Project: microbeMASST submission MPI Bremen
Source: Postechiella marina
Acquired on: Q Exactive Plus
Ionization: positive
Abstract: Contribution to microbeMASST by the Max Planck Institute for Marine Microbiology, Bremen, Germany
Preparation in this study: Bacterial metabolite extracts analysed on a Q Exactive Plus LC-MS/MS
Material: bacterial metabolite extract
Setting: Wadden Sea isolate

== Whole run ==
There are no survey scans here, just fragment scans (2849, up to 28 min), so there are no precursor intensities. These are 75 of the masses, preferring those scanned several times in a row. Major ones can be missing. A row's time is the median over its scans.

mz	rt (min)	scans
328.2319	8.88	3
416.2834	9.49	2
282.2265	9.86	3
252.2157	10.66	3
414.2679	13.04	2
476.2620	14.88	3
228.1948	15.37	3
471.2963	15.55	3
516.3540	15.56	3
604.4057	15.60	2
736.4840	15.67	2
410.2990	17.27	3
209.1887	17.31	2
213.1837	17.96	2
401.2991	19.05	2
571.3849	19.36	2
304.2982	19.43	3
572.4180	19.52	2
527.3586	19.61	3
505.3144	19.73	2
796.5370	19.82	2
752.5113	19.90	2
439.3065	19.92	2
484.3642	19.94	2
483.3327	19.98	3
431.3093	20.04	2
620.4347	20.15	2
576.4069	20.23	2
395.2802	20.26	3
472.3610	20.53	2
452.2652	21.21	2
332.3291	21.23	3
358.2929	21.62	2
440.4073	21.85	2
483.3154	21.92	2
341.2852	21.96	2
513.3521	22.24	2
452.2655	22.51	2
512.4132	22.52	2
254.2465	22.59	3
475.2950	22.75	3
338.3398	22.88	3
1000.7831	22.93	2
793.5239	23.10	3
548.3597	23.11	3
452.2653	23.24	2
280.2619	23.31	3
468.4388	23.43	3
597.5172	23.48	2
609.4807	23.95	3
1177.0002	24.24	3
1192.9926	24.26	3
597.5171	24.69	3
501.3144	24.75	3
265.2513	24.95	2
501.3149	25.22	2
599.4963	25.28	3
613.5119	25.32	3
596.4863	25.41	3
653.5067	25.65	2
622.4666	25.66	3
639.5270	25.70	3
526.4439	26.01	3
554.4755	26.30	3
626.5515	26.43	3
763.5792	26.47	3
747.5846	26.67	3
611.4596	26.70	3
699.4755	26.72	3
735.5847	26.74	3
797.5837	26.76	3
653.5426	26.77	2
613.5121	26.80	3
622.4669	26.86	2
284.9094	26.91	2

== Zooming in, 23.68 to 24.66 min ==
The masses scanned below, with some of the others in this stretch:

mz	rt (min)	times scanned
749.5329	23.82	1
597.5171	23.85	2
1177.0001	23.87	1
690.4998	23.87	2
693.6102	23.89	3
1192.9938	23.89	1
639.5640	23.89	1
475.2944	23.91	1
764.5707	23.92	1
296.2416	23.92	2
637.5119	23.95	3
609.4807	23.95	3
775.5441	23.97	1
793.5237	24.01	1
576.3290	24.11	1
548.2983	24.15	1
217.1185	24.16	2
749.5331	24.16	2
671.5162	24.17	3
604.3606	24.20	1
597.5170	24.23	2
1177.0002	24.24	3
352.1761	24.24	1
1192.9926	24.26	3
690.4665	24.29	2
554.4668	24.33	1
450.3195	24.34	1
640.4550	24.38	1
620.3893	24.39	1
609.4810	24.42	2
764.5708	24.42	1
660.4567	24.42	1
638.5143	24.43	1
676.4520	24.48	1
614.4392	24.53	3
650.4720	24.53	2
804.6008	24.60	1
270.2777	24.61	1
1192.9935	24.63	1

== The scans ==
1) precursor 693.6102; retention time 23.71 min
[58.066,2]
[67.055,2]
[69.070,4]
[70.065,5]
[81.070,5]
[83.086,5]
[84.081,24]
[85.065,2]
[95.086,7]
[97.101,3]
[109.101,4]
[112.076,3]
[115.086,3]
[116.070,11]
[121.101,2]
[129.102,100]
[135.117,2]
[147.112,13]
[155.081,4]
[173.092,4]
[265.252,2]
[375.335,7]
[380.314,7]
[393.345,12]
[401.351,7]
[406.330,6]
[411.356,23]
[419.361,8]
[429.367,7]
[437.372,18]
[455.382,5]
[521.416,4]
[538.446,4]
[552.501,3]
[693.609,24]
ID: Ion C42H81N2O5+, likely [M+H]+ of C42H80N2O5; structure open. Confidence 0.95.
Possible structures for C42H80N2O5 [M+H]+ (probability):
  CCCCCCCCC=CCCCCCCCC(=O)OC(CCCCCCCCCCCCCCC)CC(=O)NC(CCCCN)C(=O)O (in silico) (0.07)
  CCCCCCCCCCCCCCCC(CC(=O)NC(CCCN)C(=O)O)OC(=O)CCCCCCCCCC1CC1CCCCCC (0.03)
  none of these (0.90)
Peak formulas, by exact mass:
  70.065: C4H8N+
  81.070: C6H9+
  83.086: C6H11+
  84.081: C5H10N+
  95.086: C7H11+
  116.070: C5H10NO2+
  129.102: C6H13N2O+
  147.112: C6H15N2O2+
  155.081: C7H11N2O2+
  375.335: C24H43N2O+
  380.314: C23H42NO3+
  393.345: C24H45N2O2+
  406.330: C25H44NO3+
  411.356: C24H47N2O3+
  419.361: C26H47N2O2+
  429.367: C24H49N2O4+
  437.372: C26H49N2O3+
  455.382: C26H51N2O4+
  693.609: C42H81N2O5+ (precursor)

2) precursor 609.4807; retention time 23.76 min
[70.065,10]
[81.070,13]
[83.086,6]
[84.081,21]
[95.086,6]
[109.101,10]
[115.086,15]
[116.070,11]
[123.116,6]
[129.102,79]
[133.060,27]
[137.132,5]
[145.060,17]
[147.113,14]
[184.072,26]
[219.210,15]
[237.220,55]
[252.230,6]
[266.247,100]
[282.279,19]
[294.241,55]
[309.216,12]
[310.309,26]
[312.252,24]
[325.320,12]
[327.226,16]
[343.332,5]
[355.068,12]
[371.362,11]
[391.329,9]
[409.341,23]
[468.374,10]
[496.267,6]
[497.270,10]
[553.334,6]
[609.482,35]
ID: Ion formula probably C35H65N2O6+. Confidence 0.78.
Peak formulas, by exact mass:
  70.065: C4H8N+
  81.070: C6H9+
  83.086: C6H11+
  84.081: C5H10N+
  95.086: C7H11+
  109.101: C8H13+
  115.086: C5H11N2O+
  116.070: C5H10NO2+
  123.116: C9H15+
  129.102: C6H13N2O+
  133.060: C4H9N2O3+
  137.132: C10H17+
  145.060: C5H9N2O3+
  147.113: C6H15N2O2+
  219.210: C16H27+
  237.220: C16H29O+
  266.247: C17H32NO+
  282.279: C18H36NO+
  294.241: C18H32NO2+
  309.216: C17H29N2O3+
  310.309: C20H40NO+
  312.252: C18H34NO3+
  325.320: C20H41N2O+
  327.226: C17H31N2O4+
  343.332: C20H43N2O2+
  371.362: C22H47N2O2+
  409.341: C24H45N2O3+
  609.482: C35H65N2O6+ (precursor)

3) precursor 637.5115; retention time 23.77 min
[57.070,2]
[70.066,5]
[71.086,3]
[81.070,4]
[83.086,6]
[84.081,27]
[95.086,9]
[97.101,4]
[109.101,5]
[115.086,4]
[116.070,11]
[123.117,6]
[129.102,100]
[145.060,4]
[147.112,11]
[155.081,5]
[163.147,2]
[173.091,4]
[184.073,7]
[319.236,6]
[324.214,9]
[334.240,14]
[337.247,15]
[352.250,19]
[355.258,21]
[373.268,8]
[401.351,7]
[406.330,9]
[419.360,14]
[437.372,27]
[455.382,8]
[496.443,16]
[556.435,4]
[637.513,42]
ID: Ion C37H69N2O6+, likely [M+H]+ of C37H68N2O6; structure open. Confidence 0.76.
Peak formulas, by exact mass:
  70.066: C4H8N+
  81.070: C6H9+
  83.086: C6H11+
  84.081: C5H10N+
  95.086: C7H11+
  97.101: C7H13+
  109.101: C8H13+
  115.086: C5H11N2O+
  116.070: C5H10NO2+
  123.117: C9H15+
  129.102: C6H13N2O+
  145.060: C5H9N2O3+
  147.112: C6H15N2O2+
  155.081: C7H11N2O2+
  173.091: C7H13N2O3+
  319.236: C19H31N2O2+
  334.240: C23H30N2+•
  337.247: C19H33N2O3+
  355.258: C19H35N2O4+
  373.268: C19H37N2O5+
  401.351: C26H45N2O+
  406.330: C25H44NO3+
  437.372: C26H49N2O3+
  455.382: C26H51N2O4+ (loss of C11H18O2)
  556.435: C35H58NO4+
  637.513: C37H69N2O6+ (precursor)

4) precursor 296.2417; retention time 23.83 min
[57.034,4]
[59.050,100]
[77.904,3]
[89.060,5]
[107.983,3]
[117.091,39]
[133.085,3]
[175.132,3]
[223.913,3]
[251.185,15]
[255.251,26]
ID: Ion formula probably C14H34NO5+. Confidence 0.71.
Possible structures for C14H30O5 [M+NH4]+ (probability):
  CCOCC(C)OCC(C)OCC(C)OCC(C)O (0.27)
  2-[2-[2-(2-ethoxypropoxy)propoxy]propoxy]propan-1-ol, CCOC(C)COC(C)COC(C)COC(C)CO (0.08)
  CCOCCCOCCCOCCCOCCCO (in silico) (0.03)
  none of these (0.62)
Peak formulas, by exact mass:
  57.034: C3H5O+
  59.050: C3H7O+
  89.060: C4H9O2+
  117.091: C6H13O2+
  251.185: C12H27O5+ (loss of C2H7N)

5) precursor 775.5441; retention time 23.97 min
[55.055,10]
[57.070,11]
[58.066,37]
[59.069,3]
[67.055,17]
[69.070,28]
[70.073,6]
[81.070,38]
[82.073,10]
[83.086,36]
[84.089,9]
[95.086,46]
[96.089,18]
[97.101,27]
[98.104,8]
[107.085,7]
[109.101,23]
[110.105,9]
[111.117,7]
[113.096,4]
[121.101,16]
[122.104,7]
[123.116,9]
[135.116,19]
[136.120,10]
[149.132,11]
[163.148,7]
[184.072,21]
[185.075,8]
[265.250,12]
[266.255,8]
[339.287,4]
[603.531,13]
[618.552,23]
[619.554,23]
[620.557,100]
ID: Ion formula probably C42H80O10P+. Confidence 0.78.
Peak formulas, by exact mass:
  55.055: C4H7+
  57.070: C4H9+
  67.055: C5H7+
  69.070: C5H9+
  81.070: C6H9+
  83.086: C6H11+
  95.086: C7H11+
  97.101: C7H13+
  107.085: C8H11+
  109.101: C8H13+
  111.117: C8H15+
  121.101: C9H13+
  123.116: C9H15+
  135.116: C10H15+
  149.132: C11H17+
  163.148: C12H19+

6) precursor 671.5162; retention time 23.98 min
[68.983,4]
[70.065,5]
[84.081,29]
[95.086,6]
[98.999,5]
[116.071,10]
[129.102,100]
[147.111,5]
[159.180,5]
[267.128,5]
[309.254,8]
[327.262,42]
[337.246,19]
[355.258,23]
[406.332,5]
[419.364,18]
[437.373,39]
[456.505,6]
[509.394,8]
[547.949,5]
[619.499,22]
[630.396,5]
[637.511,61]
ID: By mass alone: 116.071 C5H10NO2+, 95.086 C7H11+, 84.081 C5H10N+.

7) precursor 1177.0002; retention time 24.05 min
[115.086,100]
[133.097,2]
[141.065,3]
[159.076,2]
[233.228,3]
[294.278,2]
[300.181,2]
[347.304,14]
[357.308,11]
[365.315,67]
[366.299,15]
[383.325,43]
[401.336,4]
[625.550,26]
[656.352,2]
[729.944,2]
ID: [2M+NH4]+ of C35H65NO5; a weak lead is 2-[9-[(Z)-hexadec-9-enoyl]oxyheptadecanoylamino]acetic acid, CCCCCCC=CCCCCCCCC(=O)OC(CCCCCCCC)CCCCCCCC(=O)NCC(=O)O or something close to it. Another ion of the same compound would help confirm this. Confidence 0.52.
Peak formulas, by exact mass:
  115.086: C5H11N2O+
  347.304: C22H39N2O+
  365.315: C22H41N2O2+
  366.299: C22H40NO3+
  383.325: C22H43N2O3+

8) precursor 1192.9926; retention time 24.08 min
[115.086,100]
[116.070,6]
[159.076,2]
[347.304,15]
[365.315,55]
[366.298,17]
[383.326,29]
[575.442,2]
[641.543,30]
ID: By mass alone: 116.070 C5H10NO2+, 115.086 C5H11N2O+.

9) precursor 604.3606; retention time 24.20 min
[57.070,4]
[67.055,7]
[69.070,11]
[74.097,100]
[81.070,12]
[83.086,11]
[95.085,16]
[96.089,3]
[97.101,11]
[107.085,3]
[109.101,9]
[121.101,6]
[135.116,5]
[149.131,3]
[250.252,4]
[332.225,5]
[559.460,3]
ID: Ranked ion formulas (unconfirmed): C37H50NO6+, score 0.52. Assuming C37H50NO6+: assigned product ions: 250.252 C17H32N+, 135.116 C10H15+, 121.101 C9H13+, 109.101 C8H13+, 97.101 C7H13+, 95.085 C7H11+, 83.086 C6H11+, 81.070 C6H9+, 74.097 C4H12N+, 69.070 C5H9+, 67.055 C5H7+, 57.070 C4H9+.

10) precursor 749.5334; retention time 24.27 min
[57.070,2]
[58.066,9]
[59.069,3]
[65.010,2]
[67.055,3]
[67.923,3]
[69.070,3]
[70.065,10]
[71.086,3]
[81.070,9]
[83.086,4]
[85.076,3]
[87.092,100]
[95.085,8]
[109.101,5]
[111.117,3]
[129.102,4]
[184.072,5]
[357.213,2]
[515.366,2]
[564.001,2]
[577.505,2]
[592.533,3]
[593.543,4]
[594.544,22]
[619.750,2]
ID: By mass alone: 95.085 C7H11+, 87.092 C4H11N2+, 81.070 C6H9+, 70.065 C4H8N+, 58.066 C3H8N+.

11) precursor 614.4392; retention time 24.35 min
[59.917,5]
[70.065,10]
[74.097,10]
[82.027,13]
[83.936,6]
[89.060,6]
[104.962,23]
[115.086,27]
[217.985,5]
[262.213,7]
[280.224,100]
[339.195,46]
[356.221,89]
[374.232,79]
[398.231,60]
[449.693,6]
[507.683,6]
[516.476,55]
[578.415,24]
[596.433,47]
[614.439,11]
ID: Ion formula probably C35H61NNaO6+. Another ion of the same compound would help confirm this. Confidence 0.56.
Peak formulas, by exact mass:
  70.065: C4H8N+
  74.097: C4H12N+
  82.027: C2H5NNaO+
  262.213: C15H29NNaO+
  280.224: C15H31NNaO2+
  374.232: C22H32NO4+
  398.231: C22H33NNaO4+
  614.439: C35H61NNaO6+ (precursor)

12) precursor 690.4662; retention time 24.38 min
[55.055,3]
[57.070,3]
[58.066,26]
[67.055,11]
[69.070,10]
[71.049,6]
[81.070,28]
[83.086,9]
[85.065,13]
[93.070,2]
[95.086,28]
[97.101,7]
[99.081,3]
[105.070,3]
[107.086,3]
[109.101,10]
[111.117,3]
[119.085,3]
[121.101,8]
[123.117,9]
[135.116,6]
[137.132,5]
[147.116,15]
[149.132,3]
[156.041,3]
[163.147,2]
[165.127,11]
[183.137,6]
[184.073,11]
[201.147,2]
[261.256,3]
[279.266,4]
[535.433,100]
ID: Ion C36H69NO9P+, likely [M+H]+ of C36H68NO9P; structure open. Confidence 0.75.
Peak formulas, by exact mass:
  58.066: C3H8N+
  67.055: C5H7+
  69.070: C5H9+
  71.049: C4H7O+
  81.070: C6H9+
  83.086: C6H11+
  85.065: C5H9O+
  95.086: C7H11+
  97.101: C7H13+
  109.101: C8H13+
  121.101: C9H13+
  123.117: C9H15+
  135.116: C10H15+
  137.132: C10H17+
  147.116: C11H15+
  165.127: C11H17O+
  183.137: C11H19O2+
  184.073: C5H15NO4P+
  535.433: C33H59O5+ (loss of C3H10NO4P)

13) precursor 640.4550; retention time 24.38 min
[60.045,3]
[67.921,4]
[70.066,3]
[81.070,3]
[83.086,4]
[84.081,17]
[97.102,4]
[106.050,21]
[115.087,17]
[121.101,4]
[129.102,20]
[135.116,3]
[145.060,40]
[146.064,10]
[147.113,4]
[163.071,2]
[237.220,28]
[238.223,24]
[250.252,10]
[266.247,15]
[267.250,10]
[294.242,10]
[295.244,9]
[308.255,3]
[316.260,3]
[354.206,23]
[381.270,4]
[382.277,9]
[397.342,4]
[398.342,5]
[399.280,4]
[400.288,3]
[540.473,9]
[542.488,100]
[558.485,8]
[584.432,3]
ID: By mass alone: 145.060 C5H9N2O3+, 115.087 C5H11N2O+, 106.050 C3H8NO3+, 84.081 C5H10N+.

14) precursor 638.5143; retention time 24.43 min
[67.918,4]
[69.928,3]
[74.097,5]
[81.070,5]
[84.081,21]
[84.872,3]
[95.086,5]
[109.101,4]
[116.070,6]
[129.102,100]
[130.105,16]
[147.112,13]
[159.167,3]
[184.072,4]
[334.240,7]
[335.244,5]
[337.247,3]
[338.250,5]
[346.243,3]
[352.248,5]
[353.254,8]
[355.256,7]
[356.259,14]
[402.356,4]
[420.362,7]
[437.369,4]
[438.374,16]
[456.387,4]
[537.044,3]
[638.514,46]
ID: Ion formula probably C37H69N2O6+. What was isolated is the M+1 isotope of that ion. Confidence 0.73.

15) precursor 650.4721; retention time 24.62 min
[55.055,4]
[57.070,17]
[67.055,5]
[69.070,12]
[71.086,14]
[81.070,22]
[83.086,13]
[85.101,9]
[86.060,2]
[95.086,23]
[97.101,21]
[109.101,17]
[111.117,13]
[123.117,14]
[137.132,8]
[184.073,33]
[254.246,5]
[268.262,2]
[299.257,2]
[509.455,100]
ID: Ion formula C34H69NO8P+; adduct and structure open. Confidence 1.00. Class: Glycerophospholipids.
Peak formulas, by exact mass:
  55.055: C4H7+
  57.070: C4H9+
  67.055: C5H7+
  69.070: C5H9+
  71.086: C5H11+
  81.070: C6H9+
  83.086: C6H11+
  85.101: C6H13+
  95.086: C7H11+
  97.101: C7H13+
  109.101: C8H13+
  111.117: C8H15+
  123.117: C9H15+
  137.132: C10H17+
  184.073: C5H15NO4P+
  509.455: C32H61O4+ (loss of C2H8NO4P)

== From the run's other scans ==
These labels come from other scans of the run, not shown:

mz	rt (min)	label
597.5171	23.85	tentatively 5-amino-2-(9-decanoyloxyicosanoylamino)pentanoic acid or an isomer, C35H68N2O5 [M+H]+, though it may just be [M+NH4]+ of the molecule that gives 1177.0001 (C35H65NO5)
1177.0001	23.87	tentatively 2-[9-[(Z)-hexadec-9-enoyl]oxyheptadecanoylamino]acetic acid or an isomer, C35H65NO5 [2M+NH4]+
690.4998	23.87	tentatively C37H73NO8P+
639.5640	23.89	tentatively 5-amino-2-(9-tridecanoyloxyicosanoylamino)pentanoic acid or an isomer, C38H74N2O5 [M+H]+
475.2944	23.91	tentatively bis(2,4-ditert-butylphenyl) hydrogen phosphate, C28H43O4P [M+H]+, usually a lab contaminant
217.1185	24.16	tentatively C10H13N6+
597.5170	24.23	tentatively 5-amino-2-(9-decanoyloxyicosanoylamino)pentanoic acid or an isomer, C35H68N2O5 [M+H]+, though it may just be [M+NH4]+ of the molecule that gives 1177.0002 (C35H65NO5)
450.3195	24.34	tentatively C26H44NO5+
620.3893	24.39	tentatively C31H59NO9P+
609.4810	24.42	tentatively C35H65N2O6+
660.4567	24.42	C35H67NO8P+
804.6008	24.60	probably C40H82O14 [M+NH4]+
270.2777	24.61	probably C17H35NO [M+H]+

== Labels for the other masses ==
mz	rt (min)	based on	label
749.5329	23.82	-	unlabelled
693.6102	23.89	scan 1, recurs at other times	probably C42H80N2O5 [M+H]+ (perhaps background, or a peak's tail)
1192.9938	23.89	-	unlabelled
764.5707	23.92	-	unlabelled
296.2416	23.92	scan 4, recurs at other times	tentatively C14H34NO5+ (perhaps background, or a peak's tail)
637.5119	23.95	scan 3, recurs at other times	probably C37H68N2O6 [M+H]+ (perhaps background, or a peak's tail)
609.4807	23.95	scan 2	tentatively C35H65N2O6+
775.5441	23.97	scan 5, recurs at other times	tentatively C42H80O10P+ (perhaps background, or a peak's tail)
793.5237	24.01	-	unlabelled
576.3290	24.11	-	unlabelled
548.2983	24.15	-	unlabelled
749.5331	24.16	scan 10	unlabelled
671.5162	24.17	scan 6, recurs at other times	unlabelled (perhaps background, or a peak's tail)
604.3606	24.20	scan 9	unlabelled
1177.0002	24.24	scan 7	tentatively 2-[9-[(Z)-hexadec-9-enoyl]oxyheptadecanoylamino]acetic acid or an isomer, C35H65NO5 [2M+NH4]+
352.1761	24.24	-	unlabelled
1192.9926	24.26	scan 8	unlabelled
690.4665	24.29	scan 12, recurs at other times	probably C36H68NO9P [M+H]+ (perhaps background, or a peak's tail)
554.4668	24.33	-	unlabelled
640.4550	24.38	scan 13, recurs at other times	unlabelled (perhaps background, or a peak's tail)
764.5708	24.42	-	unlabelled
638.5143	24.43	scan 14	perhaps an isotope peak of C37H69N2O6+
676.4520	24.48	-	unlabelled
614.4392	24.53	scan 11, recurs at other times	tentatively C35H61NNaO6+ (perhaps background, or a peak's tail)
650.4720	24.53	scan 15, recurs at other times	C34H69NO8P+ (perhaps background, or a peak's tail)
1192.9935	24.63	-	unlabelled